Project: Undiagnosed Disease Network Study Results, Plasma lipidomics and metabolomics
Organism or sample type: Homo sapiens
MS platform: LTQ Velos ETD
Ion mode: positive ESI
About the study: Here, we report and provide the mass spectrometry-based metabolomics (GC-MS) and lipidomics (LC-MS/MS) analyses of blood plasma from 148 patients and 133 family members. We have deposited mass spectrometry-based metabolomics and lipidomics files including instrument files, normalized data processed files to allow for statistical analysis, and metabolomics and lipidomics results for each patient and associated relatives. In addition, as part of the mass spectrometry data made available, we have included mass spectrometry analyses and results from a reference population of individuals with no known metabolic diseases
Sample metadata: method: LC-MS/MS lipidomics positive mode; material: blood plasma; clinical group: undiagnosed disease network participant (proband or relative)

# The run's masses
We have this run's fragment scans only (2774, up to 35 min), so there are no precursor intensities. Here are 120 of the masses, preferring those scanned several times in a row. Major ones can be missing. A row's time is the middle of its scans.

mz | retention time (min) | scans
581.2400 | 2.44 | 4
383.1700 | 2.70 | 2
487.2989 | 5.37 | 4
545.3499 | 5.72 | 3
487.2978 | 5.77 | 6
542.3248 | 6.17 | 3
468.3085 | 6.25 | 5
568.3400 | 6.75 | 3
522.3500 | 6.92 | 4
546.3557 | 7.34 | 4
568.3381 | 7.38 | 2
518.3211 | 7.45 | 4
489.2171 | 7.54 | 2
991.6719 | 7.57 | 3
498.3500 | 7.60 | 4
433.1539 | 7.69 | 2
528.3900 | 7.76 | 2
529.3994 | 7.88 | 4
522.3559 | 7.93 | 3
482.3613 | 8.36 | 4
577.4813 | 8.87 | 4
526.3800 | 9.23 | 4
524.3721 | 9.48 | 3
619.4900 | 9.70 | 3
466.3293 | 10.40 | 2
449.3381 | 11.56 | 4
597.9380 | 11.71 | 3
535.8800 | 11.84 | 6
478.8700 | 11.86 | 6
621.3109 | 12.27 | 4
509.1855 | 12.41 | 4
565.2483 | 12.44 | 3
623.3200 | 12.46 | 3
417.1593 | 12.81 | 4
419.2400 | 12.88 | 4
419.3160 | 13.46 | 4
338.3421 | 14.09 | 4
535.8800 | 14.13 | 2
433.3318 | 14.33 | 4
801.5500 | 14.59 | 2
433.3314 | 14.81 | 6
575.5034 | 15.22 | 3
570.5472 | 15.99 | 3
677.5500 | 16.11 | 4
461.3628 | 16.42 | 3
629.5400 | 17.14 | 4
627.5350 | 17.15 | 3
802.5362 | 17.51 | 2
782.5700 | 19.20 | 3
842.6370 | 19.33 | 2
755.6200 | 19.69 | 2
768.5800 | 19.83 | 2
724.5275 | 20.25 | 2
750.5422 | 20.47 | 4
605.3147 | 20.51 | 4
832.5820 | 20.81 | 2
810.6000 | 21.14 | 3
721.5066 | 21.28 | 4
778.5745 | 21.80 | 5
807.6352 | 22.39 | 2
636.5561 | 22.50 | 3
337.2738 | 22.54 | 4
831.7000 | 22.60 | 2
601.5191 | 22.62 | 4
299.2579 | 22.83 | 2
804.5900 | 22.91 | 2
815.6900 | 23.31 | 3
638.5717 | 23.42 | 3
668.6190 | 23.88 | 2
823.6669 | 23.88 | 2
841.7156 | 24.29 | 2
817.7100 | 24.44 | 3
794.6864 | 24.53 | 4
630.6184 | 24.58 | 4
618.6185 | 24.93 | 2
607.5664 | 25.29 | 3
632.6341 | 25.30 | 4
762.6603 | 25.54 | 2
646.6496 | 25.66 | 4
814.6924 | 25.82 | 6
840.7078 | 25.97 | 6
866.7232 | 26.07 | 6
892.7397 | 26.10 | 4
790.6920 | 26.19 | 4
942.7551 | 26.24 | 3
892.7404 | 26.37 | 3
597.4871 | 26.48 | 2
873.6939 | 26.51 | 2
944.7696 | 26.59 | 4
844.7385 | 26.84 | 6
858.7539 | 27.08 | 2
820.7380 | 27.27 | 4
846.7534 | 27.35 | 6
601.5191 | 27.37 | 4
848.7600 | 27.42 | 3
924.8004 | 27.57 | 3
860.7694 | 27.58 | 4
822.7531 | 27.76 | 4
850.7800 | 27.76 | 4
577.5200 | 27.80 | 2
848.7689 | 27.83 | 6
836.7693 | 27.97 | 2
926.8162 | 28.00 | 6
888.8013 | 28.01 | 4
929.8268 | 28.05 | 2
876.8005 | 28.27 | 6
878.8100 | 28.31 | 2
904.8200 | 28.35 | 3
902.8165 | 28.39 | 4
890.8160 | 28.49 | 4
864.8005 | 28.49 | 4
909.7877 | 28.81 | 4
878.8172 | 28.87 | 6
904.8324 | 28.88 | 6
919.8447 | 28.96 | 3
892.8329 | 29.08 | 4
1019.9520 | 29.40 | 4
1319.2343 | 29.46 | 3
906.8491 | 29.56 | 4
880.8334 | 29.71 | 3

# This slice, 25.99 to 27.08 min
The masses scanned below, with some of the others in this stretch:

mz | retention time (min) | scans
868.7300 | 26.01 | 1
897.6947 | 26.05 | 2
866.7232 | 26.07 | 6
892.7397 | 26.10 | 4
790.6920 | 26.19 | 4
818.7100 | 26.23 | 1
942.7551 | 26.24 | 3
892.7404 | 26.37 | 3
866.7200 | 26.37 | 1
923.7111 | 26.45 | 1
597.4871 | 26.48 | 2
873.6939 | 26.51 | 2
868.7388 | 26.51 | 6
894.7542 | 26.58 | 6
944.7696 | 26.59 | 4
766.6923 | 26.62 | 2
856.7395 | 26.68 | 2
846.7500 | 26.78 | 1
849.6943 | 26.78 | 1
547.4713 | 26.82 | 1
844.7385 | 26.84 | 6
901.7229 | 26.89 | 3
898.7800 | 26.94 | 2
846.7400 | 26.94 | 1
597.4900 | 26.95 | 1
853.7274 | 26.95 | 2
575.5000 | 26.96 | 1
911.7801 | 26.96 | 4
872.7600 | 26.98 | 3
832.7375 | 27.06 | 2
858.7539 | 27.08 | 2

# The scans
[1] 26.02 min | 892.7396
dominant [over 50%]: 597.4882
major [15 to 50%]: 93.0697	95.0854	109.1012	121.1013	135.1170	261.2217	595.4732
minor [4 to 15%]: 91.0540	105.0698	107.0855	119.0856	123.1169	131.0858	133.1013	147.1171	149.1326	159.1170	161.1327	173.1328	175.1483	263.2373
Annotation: triacylglycerol; TG 54:8; C57H94O6; [M+NH4]+. Only the total of carbons and double bonds is known.
Annotated peaks: 597.4882: C39H65O4+; 595.4732: C39H63O4+; 263.2373: C18H31O+; 261.2217: C18H29O+; 175.1483: C13H19+; 173.1328: C13H17+; 161.1327: C12H17+; 159.1170: C12H15+; 149.1326: C11H17+; 147.1171: C11H15+; 135.1170: C10H15+; 133.1013: C10H13+; 131.0858: C10H11+; 123.1169: C9H15+; 121.1013: C9H13+; 119.0856: C9H11+; 109.1012: C8H13+; 107.0855: C8H11+; 105.0698: C8H9+; 95.0854: C7H11+; 93.0697: C7H9+; 91.0540: C7H7+

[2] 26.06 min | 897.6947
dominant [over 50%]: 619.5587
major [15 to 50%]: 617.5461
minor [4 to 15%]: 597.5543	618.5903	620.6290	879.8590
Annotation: Appears at about the same time as scan 1, and together they fit one molecule, C57H94O6, as [M+NH4]+ there and [M+Na]+ here. The ion is then C57H94NaO6+.

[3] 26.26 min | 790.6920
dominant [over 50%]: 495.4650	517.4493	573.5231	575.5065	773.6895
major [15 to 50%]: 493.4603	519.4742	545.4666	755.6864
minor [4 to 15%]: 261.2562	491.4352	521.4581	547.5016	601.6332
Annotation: Best ion formula, uncertain: C49H92NO6+. (p = 0.74).
Annotated peaks: 773.6895: C49H91NO5+•; 575.5065: C37H67O4+; 573.5231: C38H69O3+; 521.4581: C33H61O4+; 517.4493: C33H59NO3+•; 493.4603: C32H61O3+; 491.4352: C31H57NO3+•

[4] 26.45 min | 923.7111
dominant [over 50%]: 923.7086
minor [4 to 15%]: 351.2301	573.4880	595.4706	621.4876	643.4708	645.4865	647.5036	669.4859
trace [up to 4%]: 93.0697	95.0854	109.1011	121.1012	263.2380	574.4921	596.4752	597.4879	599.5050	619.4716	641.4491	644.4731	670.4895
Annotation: Best ion formula, uncertain: C59H96NaO6+.
Annotated peaks: 923.7086: C59H96NaO6+ (precursor); 599.5050: C39H67O4+; 351.2301: C22H32NaO2+; 263.2380: C18H31O+; 121.1012: C9H13+; 109.1011: C8H13+; 95.0854: C7H11+; 93.0697: C7H9+

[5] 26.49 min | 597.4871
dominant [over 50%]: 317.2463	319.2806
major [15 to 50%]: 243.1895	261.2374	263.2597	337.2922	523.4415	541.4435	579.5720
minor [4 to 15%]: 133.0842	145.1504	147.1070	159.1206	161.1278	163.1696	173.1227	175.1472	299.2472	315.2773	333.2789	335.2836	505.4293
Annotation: Best ion formula, uncertain: C39H65O4+. A better scan would help confirm this.

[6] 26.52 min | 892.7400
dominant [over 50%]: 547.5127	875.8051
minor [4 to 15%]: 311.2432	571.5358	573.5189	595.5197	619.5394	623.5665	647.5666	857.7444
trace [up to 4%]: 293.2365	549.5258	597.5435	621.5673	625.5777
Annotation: Best ion formula, uncertain: C57H98NO6+. A better scan would help confirm this. (p = 0.71).
Annotated peaks: 647.5666: C44H73NO2+•; 547.5127: C39H65N+•

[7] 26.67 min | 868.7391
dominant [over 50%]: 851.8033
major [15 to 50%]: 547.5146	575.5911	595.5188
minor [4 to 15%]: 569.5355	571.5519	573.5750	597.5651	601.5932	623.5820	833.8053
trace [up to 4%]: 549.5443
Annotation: Best ion formula, uncertain: C55H98NO6+. Much of the strong signal is not assigned to this ion.

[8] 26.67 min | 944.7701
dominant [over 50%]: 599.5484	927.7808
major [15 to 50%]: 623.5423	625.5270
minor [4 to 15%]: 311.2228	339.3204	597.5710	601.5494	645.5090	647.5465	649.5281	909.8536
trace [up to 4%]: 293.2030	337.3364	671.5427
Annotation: Ion formula C61H102NO6+; adduct and structure open. (p = 0.90). Likely class: Glycerolipids. A better scan would help confirm this.
Annotated peaks: 649.5281: C39H71NO6+•; 647.5465: C40H73NO5+•; 645.5090: C40H69O6+; 311.2228: C18H31O4+

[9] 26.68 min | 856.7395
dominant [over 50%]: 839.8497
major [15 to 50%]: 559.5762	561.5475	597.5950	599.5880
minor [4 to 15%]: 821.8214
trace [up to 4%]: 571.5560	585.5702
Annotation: Best ion formula, uncertain: C54H98NO6+. Much of the strong signal is not assigned to this ion.

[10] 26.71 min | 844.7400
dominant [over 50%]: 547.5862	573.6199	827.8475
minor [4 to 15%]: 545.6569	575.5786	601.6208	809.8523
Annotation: Ion formula C53H98NO6+; adduct and structure open. A better scan would help confirm this.

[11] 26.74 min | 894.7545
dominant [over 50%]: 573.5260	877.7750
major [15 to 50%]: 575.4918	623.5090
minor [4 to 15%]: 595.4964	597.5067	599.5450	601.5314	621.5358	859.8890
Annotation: Ion formula C57H100NO6+; adduct and structure open. (p = 0.98).
Annotated peaks: 623.5090: C37H69NO6+•; 601.5314: C43H69O+; 597.5067: C36H69O6+; 575.4918: C36H65NO4+•; 573.5260: C38H69O3+

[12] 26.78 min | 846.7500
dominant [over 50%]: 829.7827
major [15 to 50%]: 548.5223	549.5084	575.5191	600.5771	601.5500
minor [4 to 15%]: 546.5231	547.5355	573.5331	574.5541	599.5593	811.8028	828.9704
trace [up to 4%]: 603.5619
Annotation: Best ion formula, uncertain: C53H98NO6+. The selected precursor is its M+2 isotope peak.

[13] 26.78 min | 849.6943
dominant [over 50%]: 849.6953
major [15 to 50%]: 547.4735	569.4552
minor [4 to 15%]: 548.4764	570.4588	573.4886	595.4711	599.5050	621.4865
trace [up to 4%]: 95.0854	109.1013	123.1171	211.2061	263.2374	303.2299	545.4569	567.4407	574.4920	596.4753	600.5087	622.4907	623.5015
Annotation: Best ion formula, uncertain: C53H94NaO6+.
Annotated peaks: 849.6953: C53H94NaO6+ (precursor); 621.4865: C39H66NaO4+; 599.5050: C39H67O4+; 573.4886: C37H65O4+; 547.4735: C35H63O4+; 303.2299: C18H32NaO2+; 263.2374: C18H31O+; 211.2061: C14H27O+; 123.1171: C9H15+; 109.1013: C8H13+; 95.0854: C7H11+

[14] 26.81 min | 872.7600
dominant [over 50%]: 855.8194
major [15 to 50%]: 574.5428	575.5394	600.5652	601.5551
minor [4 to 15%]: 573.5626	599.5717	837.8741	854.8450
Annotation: Best ion formula, uncertain: C55H100NO6+. The selected precursor is its M+2 isotope peak.

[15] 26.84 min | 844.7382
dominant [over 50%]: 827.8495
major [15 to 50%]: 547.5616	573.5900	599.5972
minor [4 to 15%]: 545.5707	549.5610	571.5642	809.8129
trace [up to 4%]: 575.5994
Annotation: Best ion formula, uncertain: C53H98NO6+.

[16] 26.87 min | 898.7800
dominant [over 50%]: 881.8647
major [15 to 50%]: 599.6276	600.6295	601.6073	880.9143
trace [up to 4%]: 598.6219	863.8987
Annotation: Best ion formula, uncertain: C57H102NO6+. The selected precursor is its M+2 isotope peak.

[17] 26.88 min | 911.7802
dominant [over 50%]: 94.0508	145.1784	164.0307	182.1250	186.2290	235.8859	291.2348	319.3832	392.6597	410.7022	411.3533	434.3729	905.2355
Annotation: Best ion formula, uncertain: C57H103N2O6+. This ion alone may not settle the call.

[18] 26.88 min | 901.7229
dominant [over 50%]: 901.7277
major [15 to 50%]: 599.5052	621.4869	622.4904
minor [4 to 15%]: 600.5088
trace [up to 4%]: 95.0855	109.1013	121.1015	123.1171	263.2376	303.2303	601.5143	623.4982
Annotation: Best ion formula, uncertain: C57H98NaO6+.
Annotated peaks: 901.7277: C57H98NaO6+ (precursor); 623.4982: C39H68NaO4+; 599.5052: C39H67O4+; 303.2303: C18H32NaO2+; 263.2376: C18H31O+; 109.1013: C8H13+; 95.0855: C7H11+

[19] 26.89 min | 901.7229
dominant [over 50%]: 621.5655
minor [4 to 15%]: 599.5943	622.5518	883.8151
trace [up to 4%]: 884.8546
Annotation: Ion formula C57H98NaO6+; adduct and structure open. A better scan would help confirm this.

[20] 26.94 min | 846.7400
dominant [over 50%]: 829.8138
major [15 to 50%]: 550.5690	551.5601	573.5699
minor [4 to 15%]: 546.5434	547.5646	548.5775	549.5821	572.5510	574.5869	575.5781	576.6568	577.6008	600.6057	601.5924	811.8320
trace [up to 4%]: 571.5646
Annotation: Best ion formula, uncertain: C53H98NO6+. The selected precursor is its M+2 isotope peak.

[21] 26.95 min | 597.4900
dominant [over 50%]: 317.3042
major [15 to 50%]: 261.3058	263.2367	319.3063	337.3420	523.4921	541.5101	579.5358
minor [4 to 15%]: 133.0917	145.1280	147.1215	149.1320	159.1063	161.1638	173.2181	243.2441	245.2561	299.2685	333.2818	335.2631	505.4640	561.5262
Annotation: Best ion formula, uncertain: C39H65O4+. A better scan would help confirm this.

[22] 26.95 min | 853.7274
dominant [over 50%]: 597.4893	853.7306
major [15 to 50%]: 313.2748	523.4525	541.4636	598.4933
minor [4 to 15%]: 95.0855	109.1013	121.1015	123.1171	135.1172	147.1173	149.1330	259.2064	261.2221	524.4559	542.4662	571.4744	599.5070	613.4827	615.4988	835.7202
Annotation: Best ion formula, uncertain: C55H97O6+. (p = 0.69).
Annotated peaks: 853.7306: C55H97O6+ (precursor); 835.7202: C55H95O5+ (loss of H2O); 615.4988: C39H67O5+; 613.4827: C39H65O5+; 597.4893: C39H65O4+; 571.4744: C37H63O4+; 541.4636: C36H61O3+; 523.4525: C36H59O2+; 313.2748: C19H37O3+; 261.2221: C18H29O+; 259.2064: C18H27O+; 149.1330: C11H17+; 147.1173: C11H15+; 135.1172: C10H15+; 123.1171: C9H15+; 121.1015: C9H13+; 109.1013: C8H13+; 95.0855: C7H11+

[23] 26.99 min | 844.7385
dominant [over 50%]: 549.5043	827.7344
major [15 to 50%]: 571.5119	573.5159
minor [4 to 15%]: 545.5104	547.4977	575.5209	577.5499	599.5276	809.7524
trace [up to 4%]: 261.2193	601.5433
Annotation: Best ion formula, uncertain: C53H98NO6+.

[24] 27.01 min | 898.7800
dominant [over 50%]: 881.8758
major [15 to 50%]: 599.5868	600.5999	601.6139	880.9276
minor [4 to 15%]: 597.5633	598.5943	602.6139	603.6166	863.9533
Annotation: Best ion formula, uncertain: C57H104NO6+. A better scan would help confirm this. Much of the strong signal is not assigned to this ion.

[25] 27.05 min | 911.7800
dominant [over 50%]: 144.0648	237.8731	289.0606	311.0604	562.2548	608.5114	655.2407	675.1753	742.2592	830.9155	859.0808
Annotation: Best ion formula, uncertain: C57H103N2O6+. This ion alone may not settle the call.

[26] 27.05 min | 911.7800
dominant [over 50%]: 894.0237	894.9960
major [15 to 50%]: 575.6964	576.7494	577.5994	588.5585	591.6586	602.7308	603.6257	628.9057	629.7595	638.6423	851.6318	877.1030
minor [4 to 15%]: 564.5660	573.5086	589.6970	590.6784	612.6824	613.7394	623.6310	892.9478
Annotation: Best ion formula, uncertain: C57H103N2O6+. This ion alone may not settle the call.

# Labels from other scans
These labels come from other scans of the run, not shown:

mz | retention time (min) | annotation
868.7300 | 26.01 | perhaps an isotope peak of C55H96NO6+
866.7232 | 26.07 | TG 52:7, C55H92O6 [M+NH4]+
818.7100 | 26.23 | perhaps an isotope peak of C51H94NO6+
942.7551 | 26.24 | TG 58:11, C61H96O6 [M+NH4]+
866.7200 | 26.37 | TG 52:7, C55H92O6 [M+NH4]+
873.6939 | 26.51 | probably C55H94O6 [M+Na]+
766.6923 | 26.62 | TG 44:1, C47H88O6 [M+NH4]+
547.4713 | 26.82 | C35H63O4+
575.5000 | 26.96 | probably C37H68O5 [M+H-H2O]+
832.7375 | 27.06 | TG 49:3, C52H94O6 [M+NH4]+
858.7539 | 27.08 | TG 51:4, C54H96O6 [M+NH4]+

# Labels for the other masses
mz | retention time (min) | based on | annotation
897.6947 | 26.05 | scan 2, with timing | probably [M+Na]+ of the molecule that gives 892.7397 (TG 54:8)
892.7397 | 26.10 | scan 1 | TG 54:8, C57H94O6 [M+NH4]+
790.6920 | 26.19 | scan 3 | tentatively C49H92NO6+
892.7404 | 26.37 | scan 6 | tentatively C57H98NO6+
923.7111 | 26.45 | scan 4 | tentatively C59H96NaO6+
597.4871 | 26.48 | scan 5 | tentatively C39H65O4+
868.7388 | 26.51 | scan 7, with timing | probably [M+NH4]+ of the molecule that gives 873.6939 (C55H94O6)
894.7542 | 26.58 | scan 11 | C57H100NO6+
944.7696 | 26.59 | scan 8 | probably C61H102NO6+
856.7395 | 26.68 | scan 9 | tentatively C54H98NO6+ (the spectrum may be mixed)
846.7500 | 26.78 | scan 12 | perhaps an isotope peak of C53H98NO6+
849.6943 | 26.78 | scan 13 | tentatively C53H94NaO6+
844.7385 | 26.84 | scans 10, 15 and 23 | probably C53H98NO6+
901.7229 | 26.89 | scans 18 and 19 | tentatively C57H98NaO6+
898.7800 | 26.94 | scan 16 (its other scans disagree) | perhaps an isotope peak of C57H102NO6+
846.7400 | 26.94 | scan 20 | perhaps an isotope peak of C53H98NO6+
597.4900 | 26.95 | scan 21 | tentatively C39H65O4+
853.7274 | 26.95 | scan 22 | tentatively C55H97O6+
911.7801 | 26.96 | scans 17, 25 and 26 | tentatively C57H103N2O6+
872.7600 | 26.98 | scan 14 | perhaps an isotope peak of C55H100NO6+

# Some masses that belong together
- At 26.10 min, 2 masses probably come from one molecule, TG 54:8 (C57H94O6): 892.7397 [M+NH4]+ and 897.6947 [M+Na]+.
- At 26.51 min, 2 masses probably come from one molecule, C55H94O6: 873.6939 [M+Na]+ and 868.7388 [M+NH4]+.